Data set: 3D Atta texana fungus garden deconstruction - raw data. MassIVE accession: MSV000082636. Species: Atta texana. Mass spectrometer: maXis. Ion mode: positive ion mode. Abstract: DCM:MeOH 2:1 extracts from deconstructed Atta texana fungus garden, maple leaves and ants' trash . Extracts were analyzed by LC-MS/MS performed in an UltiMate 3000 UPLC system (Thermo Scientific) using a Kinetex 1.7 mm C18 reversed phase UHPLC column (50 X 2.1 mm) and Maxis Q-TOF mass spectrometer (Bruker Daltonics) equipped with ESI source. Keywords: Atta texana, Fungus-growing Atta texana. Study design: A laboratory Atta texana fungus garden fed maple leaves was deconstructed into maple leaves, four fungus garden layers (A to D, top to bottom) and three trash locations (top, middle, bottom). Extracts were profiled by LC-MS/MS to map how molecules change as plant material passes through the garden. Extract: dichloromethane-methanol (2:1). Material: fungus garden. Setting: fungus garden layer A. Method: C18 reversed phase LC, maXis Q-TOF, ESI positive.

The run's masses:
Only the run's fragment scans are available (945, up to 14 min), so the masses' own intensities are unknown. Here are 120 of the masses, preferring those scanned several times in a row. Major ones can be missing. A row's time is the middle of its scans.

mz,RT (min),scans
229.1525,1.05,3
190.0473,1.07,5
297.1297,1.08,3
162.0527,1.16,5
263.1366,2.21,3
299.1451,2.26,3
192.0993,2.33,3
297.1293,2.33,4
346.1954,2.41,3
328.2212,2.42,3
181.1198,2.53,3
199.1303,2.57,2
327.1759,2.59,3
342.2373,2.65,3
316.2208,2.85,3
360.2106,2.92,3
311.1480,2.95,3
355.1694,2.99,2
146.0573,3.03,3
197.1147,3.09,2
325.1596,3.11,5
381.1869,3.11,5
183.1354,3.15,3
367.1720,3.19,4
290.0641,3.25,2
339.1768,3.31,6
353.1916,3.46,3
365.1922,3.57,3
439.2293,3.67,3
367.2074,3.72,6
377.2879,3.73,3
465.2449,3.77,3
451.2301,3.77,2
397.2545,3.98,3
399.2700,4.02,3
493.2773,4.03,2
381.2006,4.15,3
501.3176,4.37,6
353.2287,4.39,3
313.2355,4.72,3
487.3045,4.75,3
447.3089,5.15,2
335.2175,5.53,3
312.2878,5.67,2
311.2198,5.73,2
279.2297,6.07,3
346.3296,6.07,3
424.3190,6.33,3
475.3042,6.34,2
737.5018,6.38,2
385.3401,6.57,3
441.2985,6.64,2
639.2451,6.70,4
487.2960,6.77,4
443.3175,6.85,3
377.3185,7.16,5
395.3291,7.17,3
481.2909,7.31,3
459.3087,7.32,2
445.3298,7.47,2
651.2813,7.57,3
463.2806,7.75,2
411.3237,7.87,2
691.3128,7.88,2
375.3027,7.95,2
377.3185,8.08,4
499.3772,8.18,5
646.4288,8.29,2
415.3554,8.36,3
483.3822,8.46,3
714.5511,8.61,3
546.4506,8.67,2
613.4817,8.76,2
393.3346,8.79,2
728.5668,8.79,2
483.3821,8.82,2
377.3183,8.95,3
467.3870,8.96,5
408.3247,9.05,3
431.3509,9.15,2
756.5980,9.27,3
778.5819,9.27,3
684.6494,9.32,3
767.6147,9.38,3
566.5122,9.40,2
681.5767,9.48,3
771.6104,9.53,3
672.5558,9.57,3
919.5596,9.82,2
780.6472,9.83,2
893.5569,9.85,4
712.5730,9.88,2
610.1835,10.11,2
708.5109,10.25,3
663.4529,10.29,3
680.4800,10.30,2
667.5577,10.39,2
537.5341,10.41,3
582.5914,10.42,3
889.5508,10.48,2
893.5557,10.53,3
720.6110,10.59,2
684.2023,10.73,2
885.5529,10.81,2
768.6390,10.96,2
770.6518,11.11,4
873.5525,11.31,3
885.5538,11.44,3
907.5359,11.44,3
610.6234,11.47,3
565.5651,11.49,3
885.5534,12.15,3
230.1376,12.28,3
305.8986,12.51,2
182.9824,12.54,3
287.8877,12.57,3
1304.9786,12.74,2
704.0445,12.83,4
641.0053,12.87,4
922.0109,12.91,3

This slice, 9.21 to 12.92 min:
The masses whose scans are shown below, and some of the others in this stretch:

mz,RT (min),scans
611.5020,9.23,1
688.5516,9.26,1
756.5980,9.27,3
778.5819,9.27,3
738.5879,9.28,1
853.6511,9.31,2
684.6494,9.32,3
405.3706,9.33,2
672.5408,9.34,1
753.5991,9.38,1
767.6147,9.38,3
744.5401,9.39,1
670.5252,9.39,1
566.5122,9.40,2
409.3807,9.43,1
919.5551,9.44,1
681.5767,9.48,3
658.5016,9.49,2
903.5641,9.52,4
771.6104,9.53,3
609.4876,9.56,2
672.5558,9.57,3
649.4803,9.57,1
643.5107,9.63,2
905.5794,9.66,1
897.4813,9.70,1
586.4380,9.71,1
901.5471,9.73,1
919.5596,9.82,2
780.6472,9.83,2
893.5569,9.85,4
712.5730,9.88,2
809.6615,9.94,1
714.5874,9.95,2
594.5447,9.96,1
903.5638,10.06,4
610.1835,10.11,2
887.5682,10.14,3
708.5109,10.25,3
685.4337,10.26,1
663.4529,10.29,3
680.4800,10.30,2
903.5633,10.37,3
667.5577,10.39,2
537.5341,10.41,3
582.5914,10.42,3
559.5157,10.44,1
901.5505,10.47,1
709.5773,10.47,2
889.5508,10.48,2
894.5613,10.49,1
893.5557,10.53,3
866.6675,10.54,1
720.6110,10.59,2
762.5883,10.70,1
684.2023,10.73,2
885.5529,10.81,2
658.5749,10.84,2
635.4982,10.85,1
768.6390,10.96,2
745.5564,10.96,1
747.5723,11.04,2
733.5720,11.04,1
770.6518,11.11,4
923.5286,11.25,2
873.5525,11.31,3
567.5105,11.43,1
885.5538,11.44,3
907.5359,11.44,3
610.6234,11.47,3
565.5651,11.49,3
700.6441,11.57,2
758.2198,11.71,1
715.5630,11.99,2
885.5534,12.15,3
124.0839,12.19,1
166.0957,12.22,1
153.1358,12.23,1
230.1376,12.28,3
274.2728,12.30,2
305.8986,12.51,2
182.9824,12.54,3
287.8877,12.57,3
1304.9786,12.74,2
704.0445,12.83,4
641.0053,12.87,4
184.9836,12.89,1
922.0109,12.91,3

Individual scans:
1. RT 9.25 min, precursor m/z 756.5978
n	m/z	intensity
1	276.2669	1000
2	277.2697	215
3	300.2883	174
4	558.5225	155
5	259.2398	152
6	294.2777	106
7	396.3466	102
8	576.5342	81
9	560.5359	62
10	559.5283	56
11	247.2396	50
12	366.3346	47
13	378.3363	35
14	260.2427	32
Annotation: Ion C43H82NO9+, likely [M+H]+ of C43H81NO9; structure open. Class: Sphingolipids.
Annotated peaks:
276.2669: C19H34N+
294.2777: C19H36NO+
300.2883: C18H38NO2+
366.3346: C23H44NO2+
396.3466: C24H46NO3+
558.5225: C37H68NO2+
576.5342: C37H70NO3+

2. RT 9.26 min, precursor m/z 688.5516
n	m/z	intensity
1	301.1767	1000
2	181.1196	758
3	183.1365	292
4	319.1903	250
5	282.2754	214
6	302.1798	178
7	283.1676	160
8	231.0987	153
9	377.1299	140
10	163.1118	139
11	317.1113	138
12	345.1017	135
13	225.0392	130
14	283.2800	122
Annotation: Ion formula probably C42H74NO6+. This scan alone may not settle the call. Much of the strong signal is not assigned to this ion.

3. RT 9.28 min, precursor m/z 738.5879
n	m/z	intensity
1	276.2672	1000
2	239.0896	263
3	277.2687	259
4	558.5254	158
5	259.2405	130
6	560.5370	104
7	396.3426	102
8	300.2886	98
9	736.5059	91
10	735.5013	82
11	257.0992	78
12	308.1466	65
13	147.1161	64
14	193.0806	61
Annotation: Appears at about the same time as scan 1, and the two masses fit one molecule, C43H81NO9, as [M+H]+ there and [M+H-H2O]+ here. So this ion is probably C43H80NO8+.
Annotated peaks:
147.1161: C11H15+
259.2405: C19H31+
276.2672: C19H34N+
300.2886: C18H38NO2+
558.5254: C37H68NO2+
560.5370: C37H70NO2+

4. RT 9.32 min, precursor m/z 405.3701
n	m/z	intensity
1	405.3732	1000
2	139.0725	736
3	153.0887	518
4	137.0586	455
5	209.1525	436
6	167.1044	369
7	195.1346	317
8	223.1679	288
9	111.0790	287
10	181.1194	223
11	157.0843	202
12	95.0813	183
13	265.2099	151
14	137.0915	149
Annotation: Formula: undetermined. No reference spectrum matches.

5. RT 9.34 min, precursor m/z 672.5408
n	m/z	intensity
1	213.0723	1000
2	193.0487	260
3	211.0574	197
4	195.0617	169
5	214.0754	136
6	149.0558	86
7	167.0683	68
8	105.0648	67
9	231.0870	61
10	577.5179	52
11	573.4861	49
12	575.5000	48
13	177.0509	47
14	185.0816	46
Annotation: Ion formula probably C38H74NO8+. This scan alone may not settle the call. Much of the strong signal is not assigned to this ion.

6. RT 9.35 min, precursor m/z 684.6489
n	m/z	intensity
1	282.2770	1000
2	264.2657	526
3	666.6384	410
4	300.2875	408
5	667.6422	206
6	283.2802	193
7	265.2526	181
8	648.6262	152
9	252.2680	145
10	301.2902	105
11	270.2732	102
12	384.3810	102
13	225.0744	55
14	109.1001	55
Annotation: Ion formula C42H86NO5+; adduct and structure open. This scan alone may not settle the call.

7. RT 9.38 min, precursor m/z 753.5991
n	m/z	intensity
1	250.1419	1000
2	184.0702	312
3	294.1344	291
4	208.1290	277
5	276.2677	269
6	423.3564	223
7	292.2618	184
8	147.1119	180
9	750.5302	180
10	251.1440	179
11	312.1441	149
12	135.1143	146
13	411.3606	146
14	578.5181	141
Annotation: Fragments with one fitting formula: 147.1119 C6H15N2O2+. Formula: undetermined. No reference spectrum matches.

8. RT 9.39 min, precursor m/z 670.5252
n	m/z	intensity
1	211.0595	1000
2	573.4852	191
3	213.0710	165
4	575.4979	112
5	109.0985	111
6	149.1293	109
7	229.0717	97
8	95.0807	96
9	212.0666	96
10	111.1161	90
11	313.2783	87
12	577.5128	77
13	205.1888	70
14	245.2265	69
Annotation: Ion formula probably C38H72NO8+. This scan alone may not settle the call.
Annotated peaks:
111.1161: C8H15+
211.0595: C10H11O5+
229.0717: C10H13O6+
245.2265: C18H29+
573.4852: C37H65O4+
Candidates for C38H68O8 [M+NH4]+, with the chance of each:
0.10 CCCCCCCCCCCCC(O)C1CCC(C(O)CCC2CC(CCCCCC(O)CC3=CC(C)OC3=O)OC(C)(C)O2)O1
0.09 CCCCCCCCCCCCC(O)C1CCC(C(O)CCCC2OC(C)(C)OC2CCCCCC(O)CC2=CC(C)OC2=O)O1
0.03 CCCCCCCCCCCCCCC(O)C1CC(O)C(C2CCC(CCCCCC(O)CC3=CC(C)OC3=O)OC(C)(C)O2)O1
0.03 CCCCCCCCCCCCC1OC(C)(C)OC1CCC(O)C1CCC(CC(O)CCCCCC(O)CC2=CC(C)OC2=O)O1
0.03 CCCCCCCCCCCCC(O)C1CCC(C(O)CCC(O)C2CCC(CCCCCCC(O)CC3=CC(C)OC3=O)O2)O1
0.72 not listed

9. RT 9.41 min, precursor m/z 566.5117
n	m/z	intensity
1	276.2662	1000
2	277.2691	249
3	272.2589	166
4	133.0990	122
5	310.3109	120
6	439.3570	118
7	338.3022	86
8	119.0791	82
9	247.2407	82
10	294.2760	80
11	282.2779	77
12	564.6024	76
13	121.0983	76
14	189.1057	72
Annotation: Ion formula C35H68NO4+; adduct and structure open. This scan alone may not settle the call.

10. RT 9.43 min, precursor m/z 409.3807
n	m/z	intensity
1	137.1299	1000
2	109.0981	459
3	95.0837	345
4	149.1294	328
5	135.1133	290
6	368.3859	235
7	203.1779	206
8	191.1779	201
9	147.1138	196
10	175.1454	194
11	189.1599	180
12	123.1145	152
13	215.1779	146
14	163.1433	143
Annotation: Ion formula probably C30H49+. This scan alone may not settle the call. Much of the strong signal is not assigned to this ion.

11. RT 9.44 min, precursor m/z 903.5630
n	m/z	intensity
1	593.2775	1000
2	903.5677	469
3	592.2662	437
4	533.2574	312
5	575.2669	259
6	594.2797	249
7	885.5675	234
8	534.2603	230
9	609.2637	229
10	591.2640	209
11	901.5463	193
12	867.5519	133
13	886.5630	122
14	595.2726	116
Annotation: Ion C55H75N4O7+, likely [M+H]+ of C55H74N4O7; structure open. Class: Tetrapyrroles and derivatives.
Annotated peaks:
533.2574: C35H35NO4+•
534.2603: C30H36N3O6+
575.2669: C35H35N4O4+
591.2640: C37H37NO6+•
592.2662: C37H38NO6+
593.2775: C35H37N4O5+
886.5630: C55H74N4O6+•
903.5677: C55H75N4O7+ (precursor)

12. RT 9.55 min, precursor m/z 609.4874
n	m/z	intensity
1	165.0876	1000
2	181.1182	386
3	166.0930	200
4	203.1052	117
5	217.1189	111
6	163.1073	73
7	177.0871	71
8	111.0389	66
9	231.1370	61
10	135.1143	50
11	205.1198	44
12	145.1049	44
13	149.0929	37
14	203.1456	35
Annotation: Ion formula probably C40H65O4+. This scan alone may not settle the call. Much of the strong signal is not assigned to this ion.

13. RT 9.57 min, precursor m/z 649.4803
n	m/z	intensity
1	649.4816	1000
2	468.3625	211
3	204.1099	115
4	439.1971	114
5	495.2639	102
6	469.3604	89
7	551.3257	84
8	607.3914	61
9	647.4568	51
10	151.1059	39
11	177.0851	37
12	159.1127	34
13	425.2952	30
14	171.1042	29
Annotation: Fragments with one fitting formula: 159.1127 C7H15N2O2+. Formula: undetermined. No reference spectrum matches.

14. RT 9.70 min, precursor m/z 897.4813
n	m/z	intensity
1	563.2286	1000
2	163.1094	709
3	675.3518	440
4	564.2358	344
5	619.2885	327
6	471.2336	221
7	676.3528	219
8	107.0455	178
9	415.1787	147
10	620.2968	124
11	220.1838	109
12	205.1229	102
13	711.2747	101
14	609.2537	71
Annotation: Ion formula probably C53H69O12+.
Annotated peaks:
205.1229: C13H17O2+
415.1787: C16H31O12+
471.2336: C34H31O2+
563.2286: C32H35O9+
564.2358: C32H36O9+•
619.2885: C36H43O9+
620.2968: C36H44O9+•
675.3518: C40H51O9+
Candidates for C53H68O12 [M+H]+, with the chance of each:
0.14 CC(C)(C)c1cc(CCC(=O)OCC(COC(=O)CCc2ccc(O)cc2)(COC(=O)CCc2ccc(O)cc2)COC(=O)CCc2cc(C(C)(C)C)c(O)c(C(C)(C)C)c2)ccc1O (in silico)
0.86 not listed

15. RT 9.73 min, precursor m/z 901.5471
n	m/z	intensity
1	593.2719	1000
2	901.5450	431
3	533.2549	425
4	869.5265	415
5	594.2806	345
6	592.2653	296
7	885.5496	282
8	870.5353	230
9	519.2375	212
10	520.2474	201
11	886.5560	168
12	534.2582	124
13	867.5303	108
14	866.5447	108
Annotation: Ion formula probably C55H73N4O7+. Another ion of the same compound would help confirm this.

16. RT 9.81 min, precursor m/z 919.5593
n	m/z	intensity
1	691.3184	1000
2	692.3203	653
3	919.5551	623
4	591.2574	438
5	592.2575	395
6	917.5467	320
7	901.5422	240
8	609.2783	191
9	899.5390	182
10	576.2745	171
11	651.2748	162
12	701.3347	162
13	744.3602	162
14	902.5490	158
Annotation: Ion formula probably C55H75N4O8+. This scan alone may not settle the call.
Annotated peaks:
576.2745: C37H38NO5+
592.2575: C36H36N2O6+•
692.3203: C42H46NO8+
701.3347: C44H47NO7+•
901.5422: C55H73N4O7+ (H2O lost)
919.5551: C55H75N4O8+ (precursor)

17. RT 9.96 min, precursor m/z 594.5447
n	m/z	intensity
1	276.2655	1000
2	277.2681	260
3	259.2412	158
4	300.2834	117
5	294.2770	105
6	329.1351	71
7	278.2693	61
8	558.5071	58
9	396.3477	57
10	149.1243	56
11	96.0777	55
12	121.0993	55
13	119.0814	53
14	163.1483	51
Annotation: Ion formula probably C37H72NO4+. Much of the strong signal is not assigned to this ion.

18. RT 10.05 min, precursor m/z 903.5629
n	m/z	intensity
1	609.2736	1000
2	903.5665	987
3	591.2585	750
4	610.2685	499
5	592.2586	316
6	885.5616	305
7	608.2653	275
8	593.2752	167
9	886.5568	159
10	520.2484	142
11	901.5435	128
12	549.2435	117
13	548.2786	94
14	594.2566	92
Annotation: Ion C55H75N4O7+, likely [M+H]+ of C55H74N4O7; structure open.
Annotated peaks:
520.2484: C34H34NO4+
548.2786: C36H38NO4+
591.2585: C35H35N4O5+
592.2586: C36H36N2O6+•
593.2752: C35H37N4O5+
594.2566: C35H36N3O6+
608.2653: C37H38NO7+
609.2736: C37H39NO7+•
610.2685: C36H38N2O7+•
886.5568: C55H74N4O6+•
903.5665: C55H75N4O7+ (precursor)

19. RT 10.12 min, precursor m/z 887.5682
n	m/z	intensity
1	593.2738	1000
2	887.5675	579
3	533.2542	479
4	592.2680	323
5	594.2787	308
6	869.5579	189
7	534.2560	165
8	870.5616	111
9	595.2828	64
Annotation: Ion C55H75N4O6+, likely [M+H]+ of C55H74N4O6; structure open. Class: Tetrapyrroles and derivatives.
Annotated peaks:
533.2542: C33H33N4O3+
592.2680: C37H38NO6+
593.2738: C35H37N4O5+
869.5579: C55H73N4O5+ (H2O lost)
870.5616: C55H74N4O5+•
887.5675: C55H75N4O6+ (precursor)

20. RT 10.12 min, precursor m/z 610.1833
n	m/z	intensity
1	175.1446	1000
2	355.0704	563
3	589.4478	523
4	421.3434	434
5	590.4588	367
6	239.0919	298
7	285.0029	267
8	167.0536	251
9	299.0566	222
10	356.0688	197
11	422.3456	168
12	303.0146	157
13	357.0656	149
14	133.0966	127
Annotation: Likely siloxane background ion. This scan alone may not settle the call.

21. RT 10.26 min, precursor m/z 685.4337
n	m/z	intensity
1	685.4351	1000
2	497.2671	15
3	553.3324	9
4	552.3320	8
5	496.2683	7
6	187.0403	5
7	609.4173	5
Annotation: Ion formula probably C42H63NaO4P+. Another ion of the same compound would help confirm this.

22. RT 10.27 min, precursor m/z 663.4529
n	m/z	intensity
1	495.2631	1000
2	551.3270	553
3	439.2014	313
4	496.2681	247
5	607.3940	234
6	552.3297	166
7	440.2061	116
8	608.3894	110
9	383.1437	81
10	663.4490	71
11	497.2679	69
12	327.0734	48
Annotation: [M+H]+, C42H63O4P, CC(C)(C)c1ccc(OP(=O)(Oc2ccc(C(C)(C)C)cc2C(C)(C)C)Oc2ccc(C(C)(C)C)cc2C(C)(C)C)c(C(C)(C)C)c1, Tris(2,4-di-tert-butylphenyl)phosphate [level 2]. (Organic acids and derivatives > Organic phosphoric acids and derivatives).
Annotated peaks:
439.2014: C26H32O4P+
495.2631: C30H40O4P+
551.3270: C34H48O4P+
663.4490: C42H64O4P+ (precursor)

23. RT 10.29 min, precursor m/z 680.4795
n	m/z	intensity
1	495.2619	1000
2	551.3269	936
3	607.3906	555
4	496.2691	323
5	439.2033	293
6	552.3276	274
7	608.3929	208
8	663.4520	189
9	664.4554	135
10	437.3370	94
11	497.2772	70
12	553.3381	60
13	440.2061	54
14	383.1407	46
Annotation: Elutes with scan 22, and the two masses fit one molecule, C42H63O4P, as [M+H]+ there and [M+NH4]+ here. That would make the ion C42H67NO4P+.
Annotated peaks:
383.1407: C22H24O4P+
439.2033: C26H32O4P+
551.3269: C34H48O4P+
607.3906: C38H56O4P+ (C4H11N lost)
663.4520: C42H64O4P+ (NH3 lost)

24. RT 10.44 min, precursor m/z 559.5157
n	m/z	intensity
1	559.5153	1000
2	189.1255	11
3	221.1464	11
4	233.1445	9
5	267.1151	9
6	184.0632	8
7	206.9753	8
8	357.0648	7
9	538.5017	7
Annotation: Ion formula C34H68N2NaO2+; adduct and structure open. Another ion of the same compound would help confirm this.

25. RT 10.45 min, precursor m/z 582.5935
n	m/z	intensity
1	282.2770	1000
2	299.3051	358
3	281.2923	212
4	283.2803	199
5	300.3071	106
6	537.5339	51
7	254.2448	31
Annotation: Ion formula probably C36H76N3O2+. This scan alone may not settle the call.

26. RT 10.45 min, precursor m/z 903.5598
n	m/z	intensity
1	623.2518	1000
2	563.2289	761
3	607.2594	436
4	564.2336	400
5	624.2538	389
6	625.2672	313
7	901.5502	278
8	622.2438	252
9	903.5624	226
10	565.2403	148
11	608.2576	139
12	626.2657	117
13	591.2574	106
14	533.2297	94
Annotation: Ion C55H75N4O7+, likely [M+H]+ of C55H74N4O7; structure open. This scan alone may not settle the call.
Annotated peaks:
563.2289: C33H31N4O5+
564.2336: C33H32N4O5+•
591.2574: C35H35N4O5+
622.2438: C35H34N4O7+•
623.2518: C35H35N4O7+
625.2672: C35H37N4O7+
903.5624: C55H75N4O7+ (precursor)

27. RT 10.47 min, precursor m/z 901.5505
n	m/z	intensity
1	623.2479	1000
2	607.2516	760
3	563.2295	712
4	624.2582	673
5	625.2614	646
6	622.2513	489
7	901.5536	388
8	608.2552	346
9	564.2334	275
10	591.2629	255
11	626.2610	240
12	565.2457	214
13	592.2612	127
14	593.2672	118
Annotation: Ion formula probably C55H73N4O7+. This scan alone may not settle the call.
Annotated peaks:
563.2295: C33H31N4O5+
565.2457: C33H33N4O5+
591.2629: C37H37NO6+•
593.2672: C36H37N2O6+
607.2516: C35H35N4O6+
622.2513: C36H36N3O7+
623.2479: C35H35N4O7+
624.2582: C35H36N4O7+•
901.5536: C55H73N4O7+ (precursor)
Candidates for C55H72N4O7 [M+H]+, with the chance of each:
0.11 C=CC1=C(C)C2=NC1=CC1=NC(=C(CC)C1=CO)C=c1[nH]c3c(c1C)C(=O)C(O)(C(=O)OC)C=3C1=NC(=C2)C(C)C1CCC(=O)OCC=C(C)CCCC(C)CCCC(C)CCCC(C)C
0.05 C=CC1=C(C)C2=NC1=CC1=NC(=CC3=NC4=C(C5=NC(=C2)C(C)C5CCC(=O)OCC=C(C)CCCC(C)CCCC(C)CCCC(C)C)C2(C(=O)OC)OOC2(O)C4=C3C)C(CC)=C1C
0.84 not listed

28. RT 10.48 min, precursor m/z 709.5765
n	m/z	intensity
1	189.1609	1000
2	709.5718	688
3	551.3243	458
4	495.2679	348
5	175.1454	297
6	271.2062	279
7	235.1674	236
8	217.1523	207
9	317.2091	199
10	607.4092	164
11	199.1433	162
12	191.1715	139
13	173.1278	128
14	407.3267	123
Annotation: Ion formula C46H77O5+; adduct and structure open. This scan alone may not settle the call. Much of the strong signal is not assigned to this ion.

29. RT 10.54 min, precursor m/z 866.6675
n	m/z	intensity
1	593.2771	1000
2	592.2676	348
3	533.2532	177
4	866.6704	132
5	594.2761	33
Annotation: Ion formula probably C48H93NNaO10+. Another ion of the same compound would help confirm this. Much of the strong signal is not assigned to this ion.

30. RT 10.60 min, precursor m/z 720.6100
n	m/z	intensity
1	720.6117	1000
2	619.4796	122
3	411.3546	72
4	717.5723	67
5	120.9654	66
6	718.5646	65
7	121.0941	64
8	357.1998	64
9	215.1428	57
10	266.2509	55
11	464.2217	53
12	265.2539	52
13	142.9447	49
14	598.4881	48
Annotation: Ion formula probably C44H82NO6+. This scan alone may not settle the call.

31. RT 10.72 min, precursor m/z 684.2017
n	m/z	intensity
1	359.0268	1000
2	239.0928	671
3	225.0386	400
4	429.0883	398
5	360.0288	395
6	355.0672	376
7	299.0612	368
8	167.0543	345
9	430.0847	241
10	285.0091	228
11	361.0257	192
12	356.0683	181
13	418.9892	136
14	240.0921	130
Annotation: Likely siloxane background ion.

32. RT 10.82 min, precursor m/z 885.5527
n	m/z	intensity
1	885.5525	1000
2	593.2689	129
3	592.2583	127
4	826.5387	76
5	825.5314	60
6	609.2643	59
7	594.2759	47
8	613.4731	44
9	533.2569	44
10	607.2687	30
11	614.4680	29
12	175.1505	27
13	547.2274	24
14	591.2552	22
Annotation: Ion formula probably C55H73N4O6+. Class: Tetrapyrroles and derivatives.
Annotated peaks:
533.2569: C33H33N4O3+
592.2583: C36H36N2O6+•
594.2759: C41H38O4+•
607.2687: C36H37N3O6+•
614.4680: C40H60N3O2+
825.5314: C53H69N4O4+ (C2H4O2 lost)
885.5525: C55H73N4O6+ (precursor)
Candidates for C55H72N4O6 [M+H]+, with the chance of each:
0.14 CCC1c2cc3[nH]c4c(c3C)C(=O)C(C(=O)OC)=c4c3nc(cc4[nH]c(cc(n2)C1C)c(=C(C)O)c4C)C(C)C3CCC(=O)OCC=C(C)CCCC(C)CCC=C(C)CCC=C(C)C
0.12 CC=C1c2cc3[nH]c4c(c3C)C(=O)C(C(=O)OC)=c4c3nc(cc4[nH]c(cc(n2)C1C)c(=C(C)O)c4C)C(C)C3CCC(=O)OCC=C(C)CCCC(C)CCCC(C)CCC=C(C)C
0.11 CC=C1c2cc3[nH]c4c(c5nc(cc6[nH]c(cc(n2)C1C)c(C(C)=O)c6C)C(C)C5CCC(=O)OCC=C(C)CCCC(C)CCCC(C)CCC=C(C)C)C(C(=O)OC)=C(O)c4c3C
0.04 Pheophytin-b, C=Cc1c(C)c2cc3nc(c4c5[nH]c(cc6nc(cc1[nH]2)C(C=O)=C6CC)c(C)c5C(=O)C4C(=O)OC)C(CCC(=O)OCC=C(C)CCCC(C)CCCC(C)CCCC(C)C)C3C
0.59 not listed

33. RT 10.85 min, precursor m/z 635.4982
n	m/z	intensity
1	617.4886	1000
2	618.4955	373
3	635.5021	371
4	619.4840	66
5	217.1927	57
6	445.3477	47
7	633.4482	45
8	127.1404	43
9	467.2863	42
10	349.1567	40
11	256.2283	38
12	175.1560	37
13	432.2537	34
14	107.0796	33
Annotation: Ion formula probably C40H68NaO4+.
Annotated peaks:
617.4886: C40H66NaO3+ (H2O lost)
618.4955: C40H67NaO3+•
635.5021: C40H68NaO4+ (precursor)

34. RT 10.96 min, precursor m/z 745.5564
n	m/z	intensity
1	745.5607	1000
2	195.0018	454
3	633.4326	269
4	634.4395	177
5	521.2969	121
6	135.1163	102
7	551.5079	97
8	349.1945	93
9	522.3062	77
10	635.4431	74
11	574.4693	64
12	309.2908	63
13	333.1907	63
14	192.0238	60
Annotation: Fragments with one fitting formula: 135.1163 C10H15+. Formula: undetermined. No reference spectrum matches.

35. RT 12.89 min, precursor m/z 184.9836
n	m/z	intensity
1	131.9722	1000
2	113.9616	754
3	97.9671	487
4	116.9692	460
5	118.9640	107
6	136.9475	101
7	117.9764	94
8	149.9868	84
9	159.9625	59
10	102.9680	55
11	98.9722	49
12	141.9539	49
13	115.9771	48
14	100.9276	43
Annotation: Likely inorganic or metal-containing ion.

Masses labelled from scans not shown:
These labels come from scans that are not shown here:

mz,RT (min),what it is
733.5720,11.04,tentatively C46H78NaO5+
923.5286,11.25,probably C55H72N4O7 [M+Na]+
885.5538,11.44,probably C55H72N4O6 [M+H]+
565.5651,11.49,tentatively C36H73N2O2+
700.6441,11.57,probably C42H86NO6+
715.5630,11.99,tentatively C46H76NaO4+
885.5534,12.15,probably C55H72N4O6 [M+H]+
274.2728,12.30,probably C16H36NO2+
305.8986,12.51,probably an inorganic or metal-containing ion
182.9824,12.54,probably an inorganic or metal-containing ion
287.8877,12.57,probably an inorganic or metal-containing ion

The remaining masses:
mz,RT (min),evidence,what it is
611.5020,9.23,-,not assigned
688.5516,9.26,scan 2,tentatively C42H74NO6+ (the spectrum may be mixed)
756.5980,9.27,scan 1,probably C43H81NO9 [M+H]+
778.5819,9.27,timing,probably [M+Na]+ of the molecule that gives 756.5980 (C43H81NO9)
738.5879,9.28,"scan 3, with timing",probably [M+H-H2O]+ of the molecule that gives 756.5980 (C43H81NO9)
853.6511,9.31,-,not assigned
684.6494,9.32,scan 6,probably C42H86NO5+
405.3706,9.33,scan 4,not assigned
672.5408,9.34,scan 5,tentatively C38H74NO8+ (the spectrum may be mixed)
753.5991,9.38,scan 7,not assigned
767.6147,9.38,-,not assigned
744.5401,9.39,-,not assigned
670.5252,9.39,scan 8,tentatively C38H72NO8+
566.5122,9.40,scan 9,probably C35H68NO4+
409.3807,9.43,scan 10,tentatively C30H49+ (the spectrum may be mixed)
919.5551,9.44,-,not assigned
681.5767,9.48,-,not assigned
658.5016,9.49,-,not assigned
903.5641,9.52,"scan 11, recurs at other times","probably C55H74N4O7 [M+H]+ (perhaps background, or a peak's tail)"
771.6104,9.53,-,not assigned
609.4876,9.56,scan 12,tentatively C40H65O4+ (the spectrum may be mixed)
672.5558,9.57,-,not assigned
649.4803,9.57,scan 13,not assigned
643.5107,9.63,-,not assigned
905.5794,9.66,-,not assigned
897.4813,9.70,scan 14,tentatively C53H69O12+
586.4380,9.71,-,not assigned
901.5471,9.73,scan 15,tentatively C55H73N4O7+
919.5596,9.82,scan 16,tentatively C55H75N4O8+
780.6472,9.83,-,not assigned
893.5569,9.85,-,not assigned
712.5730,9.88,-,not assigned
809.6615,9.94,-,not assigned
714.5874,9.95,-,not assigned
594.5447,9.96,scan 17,tentatively C37H72NO4+ (the spectrum may be mixed)
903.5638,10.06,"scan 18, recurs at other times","probably C55H74N4O7 [M+H]+ (perhaps background, or a peak's tail)"
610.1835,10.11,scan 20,probably a siloxane background ion
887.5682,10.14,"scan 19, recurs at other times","probably C55H74N4O6 [M+H]+ (perhaps background, or a peak's tail)"
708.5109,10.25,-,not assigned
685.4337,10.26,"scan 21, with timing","probably [M+Na]+ of the molecule that gives 663.4529 (putatively Tris(2,4-di-tert-butylphenyl)phosphate), usually a lab contaminant"
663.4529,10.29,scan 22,"putatively Tris(2,4-di-tert-butylphenyl)phosphate, C42H63O4P [M+H]+, usually a lab contaminant"
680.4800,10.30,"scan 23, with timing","probably [M+NH4]+ of the molecule that gives 663.4529 (putatively Tris(2,4-di-tert-butylphenyl)phosphate), usually a lab contaminant"
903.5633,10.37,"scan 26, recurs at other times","probably C55H74N4O7 [M+H]+ (perhaps background, or a peak's tail)"
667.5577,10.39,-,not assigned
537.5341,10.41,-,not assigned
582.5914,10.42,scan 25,tentatively C36H76N3O2+
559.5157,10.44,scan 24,probably C34H68N2NaO2+
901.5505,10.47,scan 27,tentatively C55H73N4O7+
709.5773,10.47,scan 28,probably C46H77O5+ (the spectrum may be mixed)
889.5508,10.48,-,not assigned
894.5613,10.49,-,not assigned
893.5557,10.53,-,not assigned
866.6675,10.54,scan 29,tentatively C48H93NNaO10+ (the spectrum may be mixed)
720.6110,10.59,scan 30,tentatively C44H82NO6+
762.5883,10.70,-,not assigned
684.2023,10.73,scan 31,probably a siloxane background ion
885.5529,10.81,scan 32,tentatively C55H73N4O6+
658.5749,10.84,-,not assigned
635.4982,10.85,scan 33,tentatively C40H68NaO4+
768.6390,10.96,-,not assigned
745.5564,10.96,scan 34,not assigned
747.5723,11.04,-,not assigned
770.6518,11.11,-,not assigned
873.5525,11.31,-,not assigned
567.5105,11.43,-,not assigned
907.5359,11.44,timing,probably [M+Na]+ of the molecule that gives 885.5538 (C55H72N4O6)
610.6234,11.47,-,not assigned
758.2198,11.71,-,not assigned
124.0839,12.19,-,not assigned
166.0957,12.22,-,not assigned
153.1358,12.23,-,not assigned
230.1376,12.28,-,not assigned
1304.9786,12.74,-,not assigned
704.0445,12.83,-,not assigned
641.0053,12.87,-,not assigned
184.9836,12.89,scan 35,probably an inorganic or metal-containing ion
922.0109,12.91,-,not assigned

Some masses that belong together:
- At 9.27 min, 3 masses probably come from one molecule, C43H81NO9: 756.5980 [M+H]+, 778.5819 [M+Na]+ and 738.5879 [M+H-H2O]+.
- At 10.29 min, 3 masses probably come from one molecule, putatively Tris(2,4-di-tert-butylphenyl)phosphate (C42H63O4P), usually a lab contaminant: 663.4529 [M+H]+, 685.4337 [M+Na]+ and 680.4800 [M+NH4]+.
- At 11.44 min, 2 masses probably come from one molecule, C55H72N4O6: 885.5538 [M+H]+ and 907.5359 [M+Na]+.